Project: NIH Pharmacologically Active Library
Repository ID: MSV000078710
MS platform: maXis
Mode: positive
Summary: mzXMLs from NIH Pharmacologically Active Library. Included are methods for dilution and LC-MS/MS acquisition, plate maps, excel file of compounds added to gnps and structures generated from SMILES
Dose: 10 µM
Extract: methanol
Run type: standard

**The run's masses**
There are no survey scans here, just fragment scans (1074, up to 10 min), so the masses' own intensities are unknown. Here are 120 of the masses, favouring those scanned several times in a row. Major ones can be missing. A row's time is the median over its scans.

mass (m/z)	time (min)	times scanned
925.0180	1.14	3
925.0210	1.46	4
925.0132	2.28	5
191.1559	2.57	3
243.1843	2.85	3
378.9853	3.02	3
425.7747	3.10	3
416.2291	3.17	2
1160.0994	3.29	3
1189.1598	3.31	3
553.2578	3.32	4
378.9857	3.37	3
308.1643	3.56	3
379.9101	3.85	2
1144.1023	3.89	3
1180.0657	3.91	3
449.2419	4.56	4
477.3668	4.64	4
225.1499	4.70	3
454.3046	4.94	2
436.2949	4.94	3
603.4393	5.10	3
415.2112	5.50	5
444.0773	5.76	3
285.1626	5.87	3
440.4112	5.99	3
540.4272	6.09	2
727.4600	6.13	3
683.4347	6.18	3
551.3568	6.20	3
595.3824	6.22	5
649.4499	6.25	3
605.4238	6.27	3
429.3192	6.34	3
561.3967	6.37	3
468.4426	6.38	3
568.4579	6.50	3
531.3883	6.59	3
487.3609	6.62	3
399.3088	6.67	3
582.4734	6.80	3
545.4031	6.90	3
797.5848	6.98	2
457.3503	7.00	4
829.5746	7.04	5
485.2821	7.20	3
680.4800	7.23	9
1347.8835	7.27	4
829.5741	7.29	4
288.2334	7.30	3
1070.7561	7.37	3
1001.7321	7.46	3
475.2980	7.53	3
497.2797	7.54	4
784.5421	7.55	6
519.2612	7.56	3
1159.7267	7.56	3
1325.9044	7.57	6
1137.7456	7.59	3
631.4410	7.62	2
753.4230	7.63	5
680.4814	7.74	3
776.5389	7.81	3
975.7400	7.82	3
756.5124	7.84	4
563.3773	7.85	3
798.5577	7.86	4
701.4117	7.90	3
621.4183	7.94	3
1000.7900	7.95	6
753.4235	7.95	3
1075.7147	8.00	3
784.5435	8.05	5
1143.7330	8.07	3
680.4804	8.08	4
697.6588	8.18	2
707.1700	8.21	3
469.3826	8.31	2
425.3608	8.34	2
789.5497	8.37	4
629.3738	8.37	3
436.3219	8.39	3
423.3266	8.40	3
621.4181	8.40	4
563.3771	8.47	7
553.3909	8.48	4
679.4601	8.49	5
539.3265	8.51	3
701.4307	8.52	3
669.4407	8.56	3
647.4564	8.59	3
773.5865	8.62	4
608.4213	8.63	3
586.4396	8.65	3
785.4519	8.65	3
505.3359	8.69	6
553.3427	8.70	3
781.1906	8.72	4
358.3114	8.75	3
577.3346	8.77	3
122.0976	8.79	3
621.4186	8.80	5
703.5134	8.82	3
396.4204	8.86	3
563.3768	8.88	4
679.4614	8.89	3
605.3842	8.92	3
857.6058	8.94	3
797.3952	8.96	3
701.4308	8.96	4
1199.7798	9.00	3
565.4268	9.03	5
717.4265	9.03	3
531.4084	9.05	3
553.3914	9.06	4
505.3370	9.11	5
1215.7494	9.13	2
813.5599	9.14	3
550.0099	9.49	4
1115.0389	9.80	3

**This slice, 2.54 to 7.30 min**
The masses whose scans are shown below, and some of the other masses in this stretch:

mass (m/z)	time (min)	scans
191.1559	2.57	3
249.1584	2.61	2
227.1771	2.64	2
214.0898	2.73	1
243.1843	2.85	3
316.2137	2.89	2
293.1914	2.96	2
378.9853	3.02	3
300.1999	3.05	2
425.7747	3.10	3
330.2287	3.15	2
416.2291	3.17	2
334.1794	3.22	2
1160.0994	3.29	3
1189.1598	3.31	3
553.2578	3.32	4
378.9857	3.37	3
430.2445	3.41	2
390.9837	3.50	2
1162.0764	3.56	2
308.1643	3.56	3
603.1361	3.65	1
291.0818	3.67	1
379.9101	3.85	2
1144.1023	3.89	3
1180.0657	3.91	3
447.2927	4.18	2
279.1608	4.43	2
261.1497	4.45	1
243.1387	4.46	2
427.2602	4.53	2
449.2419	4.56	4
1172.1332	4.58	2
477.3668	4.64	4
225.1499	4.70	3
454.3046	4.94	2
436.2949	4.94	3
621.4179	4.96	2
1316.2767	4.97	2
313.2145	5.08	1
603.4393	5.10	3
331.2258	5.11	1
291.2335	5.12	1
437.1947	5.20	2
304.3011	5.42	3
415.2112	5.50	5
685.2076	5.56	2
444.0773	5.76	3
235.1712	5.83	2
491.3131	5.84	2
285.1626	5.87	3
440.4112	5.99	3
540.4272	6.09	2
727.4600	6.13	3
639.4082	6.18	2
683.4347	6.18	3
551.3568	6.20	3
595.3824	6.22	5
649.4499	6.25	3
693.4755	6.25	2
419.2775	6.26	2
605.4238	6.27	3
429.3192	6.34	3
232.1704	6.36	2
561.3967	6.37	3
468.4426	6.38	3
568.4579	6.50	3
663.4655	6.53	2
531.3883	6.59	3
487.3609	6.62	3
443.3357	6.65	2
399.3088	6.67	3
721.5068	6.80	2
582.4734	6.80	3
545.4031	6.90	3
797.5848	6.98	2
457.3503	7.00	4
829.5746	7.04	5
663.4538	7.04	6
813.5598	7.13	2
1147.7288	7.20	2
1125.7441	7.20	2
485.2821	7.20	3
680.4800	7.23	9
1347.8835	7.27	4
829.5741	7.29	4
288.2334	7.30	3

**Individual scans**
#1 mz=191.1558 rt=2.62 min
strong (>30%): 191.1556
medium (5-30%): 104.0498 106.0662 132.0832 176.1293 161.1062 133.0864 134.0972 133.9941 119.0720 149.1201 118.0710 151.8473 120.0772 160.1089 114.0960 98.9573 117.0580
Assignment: Ion formula probably C12H19N2+. Estimated probability 0.69.
Possible structures (probability):
- Dimethylphenylpiperazinium, C[N+]1(C)CCN(c2ccccc2)CC1 as [M]+, p=0.09
- 1-ethyl-4-phenylpiperazine, CCN1CCN(c2ccccc2)CC1 as [M+H]+, p=0.03
- other, p=0.88
Assigned peaks:
- 104.0498 = C7H6N+ (loss of C5H13N)
- 106.0662 = C7H8N+ (loss of C5H11N)
- 134.0972 = C9H12N+ (loss of C3H7N)
- 161.1062 = C10H13N2+ (loss of C2H6)
- 191.1556 = precursor

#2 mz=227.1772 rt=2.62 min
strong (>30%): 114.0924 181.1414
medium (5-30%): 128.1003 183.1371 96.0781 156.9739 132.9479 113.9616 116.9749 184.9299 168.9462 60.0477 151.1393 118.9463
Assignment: Ion formula C12H23N2O2+; adduct and structure open. A better scan would help confirm this. Some main peaks are unassigned, so the spectrum may be mixed.

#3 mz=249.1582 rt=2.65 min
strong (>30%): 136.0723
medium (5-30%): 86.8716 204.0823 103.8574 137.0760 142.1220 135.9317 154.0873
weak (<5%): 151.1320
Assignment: Ion formula C12H22N2NaO2+; adduct and structure open. A better scan would help confirm this. Estimated probability 0.97.
Assigned peaks:
- 136.0723 = C6H11NNaO+ (loss of C6H11NO)
- 142.1220 = C8H16NO+ (loss of C4H6NNaO)
- 154.0873 = C8H12NO2+ (loss of C4H10NNa)

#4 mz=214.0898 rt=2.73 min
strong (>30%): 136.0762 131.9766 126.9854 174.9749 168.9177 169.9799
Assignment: Likely formula C10H15NO2S ([M+H]+, ion C10H16NO2S+). Some main peaks are unassigned, so the spectrum may be mixed.

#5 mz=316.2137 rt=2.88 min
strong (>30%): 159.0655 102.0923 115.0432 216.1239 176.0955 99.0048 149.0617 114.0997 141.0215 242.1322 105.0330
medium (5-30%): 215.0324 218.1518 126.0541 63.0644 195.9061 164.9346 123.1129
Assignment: Ion formula probably C16H30NO5+. Some main peaks are unassigned, so the spectrum may be mixed.

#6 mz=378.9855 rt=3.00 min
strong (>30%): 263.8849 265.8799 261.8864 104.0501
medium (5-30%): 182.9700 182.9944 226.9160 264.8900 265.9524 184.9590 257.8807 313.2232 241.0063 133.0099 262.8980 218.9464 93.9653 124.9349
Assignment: Reads as inorganic or metal-containing ion. A better scan would help confirm this. Estimated probability 0.78.

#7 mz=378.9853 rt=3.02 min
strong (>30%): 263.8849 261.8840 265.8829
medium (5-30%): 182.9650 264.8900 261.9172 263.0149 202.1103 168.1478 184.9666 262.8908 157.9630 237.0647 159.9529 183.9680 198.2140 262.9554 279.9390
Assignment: Reads as inorganic or metal-containing ion. Estimated probability 0.80.

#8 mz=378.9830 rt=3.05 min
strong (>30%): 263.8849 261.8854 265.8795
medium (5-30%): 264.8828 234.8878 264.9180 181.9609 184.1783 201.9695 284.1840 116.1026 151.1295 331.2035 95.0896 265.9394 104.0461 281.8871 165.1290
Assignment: Reads as inorganic or metal-containing ion. A better scan would help confirm this. Estimated probability 0.77.

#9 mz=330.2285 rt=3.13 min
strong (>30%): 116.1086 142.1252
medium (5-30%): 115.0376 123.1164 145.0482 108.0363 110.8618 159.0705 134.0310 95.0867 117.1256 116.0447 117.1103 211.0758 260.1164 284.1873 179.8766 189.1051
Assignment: Ion formula C17H32NO5+; adduct and structure open. A better scan would help confirm this. Some main peaks are unassigned, so the spectrum may be mixed.

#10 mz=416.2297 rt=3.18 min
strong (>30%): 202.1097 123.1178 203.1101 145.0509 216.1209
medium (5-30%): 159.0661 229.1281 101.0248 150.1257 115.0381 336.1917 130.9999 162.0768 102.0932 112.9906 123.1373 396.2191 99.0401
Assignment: Likely formula C20H33NO8 ([M+H]+, ion C20H34NO8+). A better scan would help confirm this. Estimated probability 0.89.
Possible structures for C20H33NO8 [M+H]+ (probability):
- COC(=O)CCC(=O)OCCN1C(C)(C)CC(OC(=O)CCC(=O)O)CC1(C)C (in silico), p=0.14
- other, p=0.86
Assigned peaks:
- 101.0248 = C4H5O3+
- 115.0381 = C5H7O3+
- 123.1178 = C9H15+
- 145.0509 = C6H9O4+
- 150.1257 = C10H16N+
- 159.0661 = C7H11O4+
- 162.0768 = C6H12NO4+
- 216.1209 = C10H18NO4+

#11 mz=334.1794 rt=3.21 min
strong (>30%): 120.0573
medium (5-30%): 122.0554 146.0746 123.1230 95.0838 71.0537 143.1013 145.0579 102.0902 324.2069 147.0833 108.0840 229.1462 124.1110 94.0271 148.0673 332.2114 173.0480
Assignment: Tentatively Adiphenine, CCN(CC)CCOC(=O)C(c1ccccc1)c1ccccc1 (C20H25NO2, [M+Na]+). Another ion of the same compound would help confirm this. Estimated probability 0.54.
Assigned peaks:
- 102.0902 = C5H12NO+
- 122.0554 = C5H9NNaO+

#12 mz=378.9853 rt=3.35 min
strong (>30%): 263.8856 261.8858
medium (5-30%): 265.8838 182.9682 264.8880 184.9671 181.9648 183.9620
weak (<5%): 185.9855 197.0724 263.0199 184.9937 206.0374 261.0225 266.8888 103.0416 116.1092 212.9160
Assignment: Reads as inorganic or metal-containing ion. Estimated probability 0.80.

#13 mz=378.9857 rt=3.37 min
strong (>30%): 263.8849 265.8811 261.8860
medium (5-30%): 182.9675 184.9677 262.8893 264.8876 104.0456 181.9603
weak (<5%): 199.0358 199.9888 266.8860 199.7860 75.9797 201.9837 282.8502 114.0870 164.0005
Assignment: Reads as inorganic or metal-containing ion. Estimated probability 0.80.

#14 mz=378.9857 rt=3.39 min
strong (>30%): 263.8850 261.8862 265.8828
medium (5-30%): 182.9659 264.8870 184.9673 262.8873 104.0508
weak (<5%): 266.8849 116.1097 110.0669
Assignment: Reads as inorganic or metal-containing ion. Estimated probability 0.80.

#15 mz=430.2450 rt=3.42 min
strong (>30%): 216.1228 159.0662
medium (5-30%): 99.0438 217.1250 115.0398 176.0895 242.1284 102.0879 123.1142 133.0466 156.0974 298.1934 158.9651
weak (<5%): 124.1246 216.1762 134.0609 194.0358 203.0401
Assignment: Likely COC(=O)CCC(=O)OCCN1C(C)(C)CC(OC(=O)CCC(=O)OC)CC1(C)C (C21H35NO8, [M+H]+). Estimated probability 0.74.
Possible structures for C21H35NO8 [M+H]+ (probability):
- COC(=O)CCC(=O)OCCN1C(C)(C)CC(OC(=O)CCC(=O)OC)CC1(C)C, p=0.74
- other, p=0.26
Assigned peaks:
- 99.0438 = C5H7O2+
- 115.0398 = C5H7O3+ from *C(=O)CCC(=O)OC
- 134.0609 = C8H8NO+
- 159.0662 = C7H11O4+ from *CCOC(=O)CCC(=O)OC
- 176.0895 = C7H14NO4+
- 216.1228 = C10H18NO4+
- 216.1762 = C15H22N+

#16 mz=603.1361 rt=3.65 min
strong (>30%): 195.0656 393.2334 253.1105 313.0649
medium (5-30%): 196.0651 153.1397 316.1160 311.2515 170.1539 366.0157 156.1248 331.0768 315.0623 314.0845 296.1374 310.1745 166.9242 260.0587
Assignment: Tentatively monoacetyldapsone, CC(=O)Nc1ccc(S(=O)(=O)c2ccc(N)cc2)cc1 (C14H14N2O3S, [2M+Na]+). Another ion of the same compound would help confirm this. Estimated probability 0.54.
Assigned peaks:
- 153.1397 = C9H17N2+
- 166.9242 = C4NaO2S2+
- 170.1539 = C10H20NO+
- 196.0651 = C6H14NO4S+

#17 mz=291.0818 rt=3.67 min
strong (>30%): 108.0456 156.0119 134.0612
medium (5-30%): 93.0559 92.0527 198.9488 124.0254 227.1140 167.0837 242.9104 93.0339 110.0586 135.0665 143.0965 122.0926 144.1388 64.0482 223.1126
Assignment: Elutes with scan 16, and the two masses fit one molecule, C14H14N2O3S, as [2M+Na]+ there and [M+H]+ here. Tentatively monoacetyldapsone, CC(=O)Nc1ccc(S(=O)(=O)c2ccc(N)cc2)cc1 (C14H14N2O3S, [M+H]+). Estimated probability 0.58. Likely class: Benzene and substituted derivatives.
Possible structures for C14H14N2O3S [M+H]+ (probability):
- monoacetyldapsone, CC(=O)Nc1ccc(S(=O)(=O)c2ccc(N)cc2)cc1, p=0.58
- N-(4-acetylphenyl)-4-aminobenzenesulfonamide, CC(=O)c1ccc(NS(=O)(=O)c2ccc(N)cc2)cc1, p=0.07
- other, p=0.35
Assigned peaks:
- 93.0339 = C6H5O+ (loss of C8H10N2O2S)
- 93.0559 = C3H9O3+ (loss of C11H6N2S)
- 110.0586 = C6H8NO+ (loss of C8H7NO2S)
- 156.0119 = C6H6NO2S+ (loss of C8H9NO)
- 167.0837 = C13H11+ (loss of CH4N2O3S)

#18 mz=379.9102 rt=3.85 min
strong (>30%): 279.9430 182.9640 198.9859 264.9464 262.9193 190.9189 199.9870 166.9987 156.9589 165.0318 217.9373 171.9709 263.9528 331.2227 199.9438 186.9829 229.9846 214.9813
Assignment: Tentatively Clorsulon, Nc1cc(C(Cl)=C(Cl)Cl)c(S(N)(=O)=O)cc1S(N)(=O)=O (C8H8Cl3N3O4S2, [M+H]+). Estimated probability 0.57.
Possible structures for C8H8Cl3N3O4S2 [M+H]+ (probability):
- Clorsulon, Nc1cc(C(Cl)=C(Cl)Cl)c(S(N)(=O)=O)cc1S(N)(=O)=O, p=0.57
- trichlormethiazide, NS(=O)(=O)c1cc2c(cc1Cl)NC(C(Cl)Cl)NS2(=O)=O, p=0.09
- 4-amino-5-(1,2,2-trichloroethenyl)benzene-1,3-disulfonamide, Nc1c(C(Cl)=C(Cl)Cl)cc(S(N)(=O)=O)cc1S(N)(=O)=O, p=0.04
- 2-amino-4-(1,2,2-trichloroethenyl)benzene-1,3-disulfonamide, Nc1c(S(N)(=O)=O)ccc(C(Cl)=C(Cl)Cl)c1S(N)(=O)=O, p=0.03
- other, p=0.27
Assigned peaks:
- 165.0318 = C4H9N2O3S+
- 199.9438 = C3H4Cl2N3OS+ (loss of C5H5ClO3S)
- 214.9813 = C5H9Cl2N2OS+ (loss of C3ClNO3S)
- 279.9430 = C8H5Cl3N3O2+

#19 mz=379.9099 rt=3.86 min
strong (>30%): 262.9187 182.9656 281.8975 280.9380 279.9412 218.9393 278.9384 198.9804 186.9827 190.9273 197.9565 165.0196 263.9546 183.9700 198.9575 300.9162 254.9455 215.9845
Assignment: Tentatively Clorsulon, Nc1cc(C(Cl)=C(Cl)Cl)c(S(N)(=O)=O)cc1S(N)(=O)=O (C8H8Cl3N3O4S2, [M+H]+). Estimated probability 0.57.
Possible structures for C8H8Cl3N3O4S2 [M+H]+ (probability):
- Clorsulon, Nc1cc(C(Cl)=C(Cl)Cl)c(S(N)(=O)=O)cc1S(N)(=O)=O, p=0.57
- 4-amino-5-(1,2,2-trichloroethenyl)benzene-1,3-disulfonamide, Nc1c(C(Cl)=C(Cl)Cl)cc(S(N)(=O)=O)cc1S(N)(=O)=O, p=0.04
- other, p=0.39
Assigned peaks:
- 278.9384 = C8H5Cl2N2O3S+
- 279.9412 = C8H5Cl3N3O2+
- 280.9380 = C8H7Cl2N2OS2+ (loss of H2ClNO3)

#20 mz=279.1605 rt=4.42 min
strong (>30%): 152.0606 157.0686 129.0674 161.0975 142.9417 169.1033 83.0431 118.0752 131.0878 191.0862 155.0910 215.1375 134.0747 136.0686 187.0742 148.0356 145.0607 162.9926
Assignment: Ion formula probably C16H23O4+. Some main peaks are unassigned, so the spectrum may be mixed.

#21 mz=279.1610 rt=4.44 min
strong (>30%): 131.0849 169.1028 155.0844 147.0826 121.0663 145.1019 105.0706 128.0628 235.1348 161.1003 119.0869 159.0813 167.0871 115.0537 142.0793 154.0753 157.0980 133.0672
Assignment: Ion formula probably C16H23O4+.

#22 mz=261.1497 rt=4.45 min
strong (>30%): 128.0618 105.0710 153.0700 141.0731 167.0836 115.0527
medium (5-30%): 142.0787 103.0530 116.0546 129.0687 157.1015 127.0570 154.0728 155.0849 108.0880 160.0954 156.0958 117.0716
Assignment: Ion formula probably C16H21O3+.

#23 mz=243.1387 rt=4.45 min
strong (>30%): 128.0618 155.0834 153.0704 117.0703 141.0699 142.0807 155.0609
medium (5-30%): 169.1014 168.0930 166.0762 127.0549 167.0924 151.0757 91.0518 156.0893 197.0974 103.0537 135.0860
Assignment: Ion formula C16H19O2+; adduct and structure open. Estimated probability 0.97.
Assigned peaks:
- 103.0537 = C8H7+ (loss of C8H12O2)
- 117.0703 = C9H9+ (loss of C7H10O2)
- 127.0549 = C10H7+ (loss of C6H12O2)
- 141.0699 = C11H9+ (loss of C5H10O2)
- 151.0757 = C9H11O2+ (loss of C7H8)
- 153.0704 = C12H9+ (loss of C4H10O2)
- 155.0834 = C12H11+ (loss of C4H8O2)
- 169.1014 = C13H13+ (loss of C3H6O2)
- 197.0974 = C14H13O+ (loss of C2H6O)

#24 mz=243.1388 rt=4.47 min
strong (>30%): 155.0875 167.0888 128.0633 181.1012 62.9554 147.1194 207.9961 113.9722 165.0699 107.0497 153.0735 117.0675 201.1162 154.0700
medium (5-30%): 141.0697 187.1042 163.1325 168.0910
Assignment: Ion formula probably C16H19O2+. Some main peaks are unassigned, so the spectrum may be mixed.

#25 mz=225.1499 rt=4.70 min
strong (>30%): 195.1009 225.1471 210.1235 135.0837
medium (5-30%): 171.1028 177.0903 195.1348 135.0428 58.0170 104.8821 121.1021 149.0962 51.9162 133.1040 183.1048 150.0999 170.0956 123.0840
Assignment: Ion formula probably C13H21O3+. Some main peaks are unassigned, so the spectrum may be mixed.

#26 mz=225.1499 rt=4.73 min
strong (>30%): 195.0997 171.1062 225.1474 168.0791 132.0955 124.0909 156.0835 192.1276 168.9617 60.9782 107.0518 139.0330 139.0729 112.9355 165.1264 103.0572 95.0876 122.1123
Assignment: Ion formula probably C13H21O3+. A better scan would help confirm this. Some main peaks are unassigned, so the spectrum may be mixed.

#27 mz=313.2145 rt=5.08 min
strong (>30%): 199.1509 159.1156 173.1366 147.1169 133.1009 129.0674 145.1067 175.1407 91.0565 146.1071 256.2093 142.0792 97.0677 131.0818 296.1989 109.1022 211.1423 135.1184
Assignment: Ion formula C19H30NaO2+; adduct and structure open. Another ion of the same compound would help confirm this. Some main peaks are unassigned, so the spectrum may be mixed.

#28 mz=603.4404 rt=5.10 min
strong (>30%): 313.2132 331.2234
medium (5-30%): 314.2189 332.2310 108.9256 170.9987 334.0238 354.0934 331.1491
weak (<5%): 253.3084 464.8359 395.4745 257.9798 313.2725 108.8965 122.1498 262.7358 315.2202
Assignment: Ion formula probably C40H59O4+. Estimated probability 0.69.
Assigned peaks:
- 313.2132 = C21H29O2+
- 313.2725 = C19H37O3+
- 331.2234 = C21H31O3+

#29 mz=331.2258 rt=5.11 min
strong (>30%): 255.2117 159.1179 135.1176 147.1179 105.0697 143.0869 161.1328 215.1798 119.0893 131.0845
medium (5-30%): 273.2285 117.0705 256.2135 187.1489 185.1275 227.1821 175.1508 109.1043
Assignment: Ion formula probably C21H31O3+. Estimated probability 0.58.
Assigned peaks:
- 105.0697 = C8H9+
- 117.0705 = C9H9+
- 131.0845 = C10H11+
- 135.1176 = C10H15+ (loss of C11H16O3)
- 143.0869 = C11H11+ (loss of C10H20O3)
- 147.1179 = C11H15+ (loss of C10H16O3)
- 159.1179 = C12H15+ (loss of C9H16O3)
- 161.1328 = C12H17+ (loss of C9H14O3)
- 187.1489 = C14H19+ (loss of C7H12O3)
- 215.1798 = C16H23+ (loss of C5H8O3)
- 255.2117 = C19H27+ (loss of C2H4O3)

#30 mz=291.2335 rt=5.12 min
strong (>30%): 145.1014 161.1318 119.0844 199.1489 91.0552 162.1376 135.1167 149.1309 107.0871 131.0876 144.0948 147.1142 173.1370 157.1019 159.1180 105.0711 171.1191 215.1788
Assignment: Ion formula C19H31O2+; adduct and structure open. Estimated probability 0.93.
Assigned peaks:
- 91.0552 = C7H7+
- 105.0711 = C8H9+ (loss of C11H22O2)
- 107.0871 = C8H11+ (loss of C11H20O2)
- 119.0844 = C9H11+ (loss of C10H20O2)
- 135.1167 = C10H15+ (loss of C9H16O2)
- 145.1014 = C11H13+ (loss of C8H18O2)
- 149.1309 = C11H17+ (loss of C8H14O2)
- 157.1019 = C12H13+
- 159.1180 = C12H15+ (loss of C7H16O2)
- 161.1318 = C12H17+ (loss of C7H14O2)
- 215.1788 = C16H23+ (loss of C3H8O2)

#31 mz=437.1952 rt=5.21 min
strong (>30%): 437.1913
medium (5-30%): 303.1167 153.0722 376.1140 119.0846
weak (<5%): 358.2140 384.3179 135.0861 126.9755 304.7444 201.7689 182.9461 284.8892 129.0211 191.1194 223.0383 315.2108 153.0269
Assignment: Ion formula C24H30NaO6+; adduct and structure open. Another ion of the same compound would help confirm this.

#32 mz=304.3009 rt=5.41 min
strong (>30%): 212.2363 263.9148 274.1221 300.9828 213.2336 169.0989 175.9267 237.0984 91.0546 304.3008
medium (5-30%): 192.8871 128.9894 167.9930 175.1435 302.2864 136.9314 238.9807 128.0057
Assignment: Ion formula C21H38N+; adduct and structure open. Some main peaks are unassigned, so the spectrum may be mixed.

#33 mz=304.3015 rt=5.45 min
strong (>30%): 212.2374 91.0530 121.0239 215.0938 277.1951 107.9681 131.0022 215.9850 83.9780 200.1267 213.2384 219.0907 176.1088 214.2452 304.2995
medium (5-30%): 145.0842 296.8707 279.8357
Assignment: Ion formula probably C21H38N+. Some main peaks are unassigned, so the spectrum may be mixed.

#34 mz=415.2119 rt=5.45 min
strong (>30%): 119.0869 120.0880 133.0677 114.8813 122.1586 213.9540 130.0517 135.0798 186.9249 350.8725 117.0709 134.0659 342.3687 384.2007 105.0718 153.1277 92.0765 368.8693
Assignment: Ion formula probably C24H31O6+. Some main peaks are unassigned, so the spectrum may be mixed.

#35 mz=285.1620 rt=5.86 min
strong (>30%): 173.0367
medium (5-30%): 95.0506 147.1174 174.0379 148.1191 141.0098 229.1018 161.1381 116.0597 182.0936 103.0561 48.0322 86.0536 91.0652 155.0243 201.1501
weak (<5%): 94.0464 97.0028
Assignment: Likely formula C15H25O3P ([M+H]+, ion C15H26O3P+). Estimated probability 0.93. Likely class: Benzene and substituted derivatives.
Assigned peaks:
- 97.0028 = CH6O3P+ (loss of C14H20)
- 147.1174 = C11H15+ (loss of C4H11O3P)
- 173.0367 = C7H10O3P+ (loss of C8H16)

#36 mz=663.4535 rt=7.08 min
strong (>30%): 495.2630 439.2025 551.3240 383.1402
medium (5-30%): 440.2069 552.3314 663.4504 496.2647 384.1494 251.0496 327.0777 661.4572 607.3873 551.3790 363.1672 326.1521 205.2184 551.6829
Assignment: Ion formula C42H64O4P+; adduct and structure open. Estimated probability 0.97.
Possible structures for C42H63O4P [M+H]+ (probability):
- Tris(2,4-di-tert-butylphenyl)phosphate, CC(C)(C)c1ccc(OP(=O)(Oc2ccc(C(C)(C)C)cc2C(C)(C)C)Oc2ccc(C(C)(C)C)cc2C(C)(C)C)c(C(C)(C)C)c1, p=0.21
- tris(2,5-ditert-butylphenyl) phosphate, CC(C)(C)c1ccc(C(C)(C)C)c(OP(=O)(Oc2cc(C(C)(C)C)ccc2C(C)(C)C)Oc2cc(C(C)(C)C)ccc2C(C)(C)C)c1, p=0.04
- tris(2,6-ditert-butylphenyl) phosphate, CC(C)(C)c1cccc(C(C)(C)C)c1OP(=O)(Oc1c(C(C)(C)C)cccc1C(C)(C)C)Oc1c(C(C)(C)C)cccc1C(C)(C)C, p=0.03
- other, p=0.72
Assigned peaks:
- 363.1672 = C20H28O4P+
- 383.1402 = C22H24O4P+
- 439.2025 = C26H32O4P+
- 495.2630 = C30H40O4P+ (loss of C12H24)
- 551.3240 = C34H48O4P+ (loss of C8H16)
- 607.3873 = C38H56O4P+ (loss of C4H8)
- 663.4504 = precursor

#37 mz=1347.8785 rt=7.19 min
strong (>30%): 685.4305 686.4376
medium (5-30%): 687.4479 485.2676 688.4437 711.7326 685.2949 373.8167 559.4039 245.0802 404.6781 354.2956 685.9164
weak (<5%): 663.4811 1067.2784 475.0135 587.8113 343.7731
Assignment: Ion formula C84H126NaO8P2+; adduct and structure open. Another ion of the same compound would help confirm this. Some main peaks are unassigned, so the spectrum may be mixed.

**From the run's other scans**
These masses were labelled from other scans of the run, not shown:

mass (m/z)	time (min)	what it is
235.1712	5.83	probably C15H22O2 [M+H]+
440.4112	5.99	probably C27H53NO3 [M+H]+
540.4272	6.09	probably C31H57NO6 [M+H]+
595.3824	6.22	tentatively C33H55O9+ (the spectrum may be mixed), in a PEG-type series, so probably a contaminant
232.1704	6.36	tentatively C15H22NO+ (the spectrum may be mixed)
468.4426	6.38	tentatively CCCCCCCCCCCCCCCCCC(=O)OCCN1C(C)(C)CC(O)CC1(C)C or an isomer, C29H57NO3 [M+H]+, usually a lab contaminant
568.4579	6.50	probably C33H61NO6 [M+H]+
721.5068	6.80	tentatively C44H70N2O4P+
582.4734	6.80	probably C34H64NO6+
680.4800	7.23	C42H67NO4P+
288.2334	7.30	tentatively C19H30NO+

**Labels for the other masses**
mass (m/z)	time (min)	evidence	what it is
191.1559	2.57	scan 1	tentatively C12H19N2+
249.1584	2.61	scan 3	probably C12H22N2NaO2+
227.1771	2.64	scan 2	probably C12H23N2O2+ (the spectrum may be mixed)
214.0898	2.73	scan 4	probably C10H15NO2S [M+H]+ (the spectrum may be mixed)
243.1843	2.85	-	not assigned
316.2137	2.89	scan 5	tentatively C16H30NO5+ (the spectrum may be mixed)
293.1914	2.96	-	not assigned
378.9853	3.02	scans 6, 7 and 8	probably an inorganic or metal-containing ion
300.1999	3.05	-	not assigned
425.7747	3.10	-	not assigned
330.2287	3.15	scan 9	probably C17H32NO5+ (the spectrum may be mixed)
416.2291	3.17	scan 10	probably C20H33NO8 [M+H]+
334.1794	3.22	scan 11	tentatively Adiphenine, C20H25NO2 [M+Na]+
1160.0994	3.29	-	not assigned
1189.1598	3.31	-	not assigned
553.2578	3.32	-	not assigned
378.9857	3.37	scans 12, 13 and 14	probably an inorganic or metal-containing ion
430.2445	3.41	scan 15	likely COC(=O)CCC(=O)OCCN1C(C)(C)CC(OC(=O)CCC(=O)OC)CC1(C)C, C21H35NO8 [M+H]+, usually a lab contaminant
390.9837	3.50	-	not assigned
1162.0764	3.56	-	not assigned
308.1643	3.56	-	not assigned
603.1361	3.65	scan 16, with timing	probably [2M+Na]+ of the molecule that gives 291.0818 (tentatively monoacetyldapsone)
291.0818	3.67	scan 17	tentatively monoacetyldapsone, C14H14N2O3S [M+H]+
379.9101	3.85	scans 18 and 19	tentatively Clorsulon, C8H8Cl3N3O4S2 [M+H]+
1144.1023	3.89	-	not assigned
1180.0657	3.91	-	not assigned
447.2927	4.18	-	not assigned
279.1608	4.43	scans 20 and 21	tentatively C16H23O4+ (the spectrum may be mixed)
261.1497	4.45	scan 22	tentatively C16H21O3+
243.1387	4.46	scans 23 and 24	C16H19O2+
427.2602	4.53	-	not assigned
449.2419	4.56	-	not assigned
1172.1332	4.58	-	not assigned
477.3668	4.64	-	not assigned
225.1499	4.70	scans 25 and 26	tentatively C13H21O3+ (the spectrum may be mixed)
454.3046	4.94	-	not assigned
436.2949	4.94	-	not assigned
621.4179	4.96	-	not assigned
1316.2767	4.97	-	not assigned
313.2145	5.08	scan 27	probably C19H30NaO2+ (the spectrum may be mixed)
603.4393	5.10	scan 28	tentatively C40H59O4+
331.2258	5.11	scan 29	tentatively C21H31O3+
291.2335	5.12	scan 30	C19H31O2+
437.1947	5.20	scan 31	probably C24H30NaO6+
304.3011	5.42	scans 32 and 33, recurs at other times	probably C21H38N+ (the spectrum may be mixed) (perhaps background, or a peak's tail)
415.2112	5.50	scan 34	tentatively C24H31O6+ (the spectrum may be mixed)
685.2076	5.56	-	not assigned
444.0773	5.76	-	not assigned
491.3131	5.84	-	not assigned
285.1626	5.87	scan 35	probably C15H25O3P [M+H]+
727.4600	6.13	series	probably an ethoxylated polymer, one of a series with steps of C2H4O
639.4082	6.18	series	probably an ethoxylated polymer, one of a series with steps of C2H4O
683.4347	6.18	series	probably an ethoxylated polymer, one of a series with steps of C2H4O
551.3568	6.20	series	probably an ethoxylated polymer, one of a series with steps of C2H4O
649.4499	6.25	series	probably an ethoxylated polymer, one of a series with steps of C2H4O
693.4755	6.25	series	probably an ethoxylated polymer, one of a series with steps of C2H4O
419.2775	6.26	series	probably an ethoxylated polymer, one of a series with steps of C2H4O
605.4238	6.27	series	probably an ethoxylated polymer, one of a series with steps of C2H4O
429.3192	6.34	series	probably an ethoxylated polymer, one of a series with steps of C2H4O
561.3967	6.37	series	probably an ethoxylated polymer, one of a series with steps of C2H4O
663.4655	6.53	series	probably an ethoxylated polymer, one of a series with steps of C2H4O
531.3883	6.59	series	probably an ethoxylated polymer, one of a series with steps of C2H4O
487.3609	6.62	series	probably an ethoxylated polymer, one of a series with steps of C2H4O
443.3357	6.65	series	probably an ethoxylated polymer, one of a series with steps of C2H4O
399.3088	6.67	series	probably an ethoxylated polymer, one of a series with steps of C2H4O
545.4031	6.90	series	probably an ethoxylated polymer, one of a series with steps of C2H4O
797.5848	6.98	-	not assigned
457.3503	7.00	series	probably an ethoxylated polymer, one of a series with steps of C2H4O
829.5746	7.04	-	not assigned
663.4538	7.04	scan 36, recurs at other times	C42H64O4P+ (perhaps background, or a peak's tail)
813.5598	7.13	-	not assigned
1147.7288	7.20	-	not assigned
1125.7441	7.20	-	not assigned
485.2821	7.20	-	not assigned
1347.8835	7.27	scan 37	probably C84H126NaO8P2+ (the spectrum may be mixed)
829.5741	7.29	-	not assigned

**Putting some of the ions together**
- At 3.67 min, 2 masses probably come from one molecule, tentatively monoacetyldapsone (C14H14N2O3S): 291.0818 [M+H]+ and 603.1361 [2M+Na]+.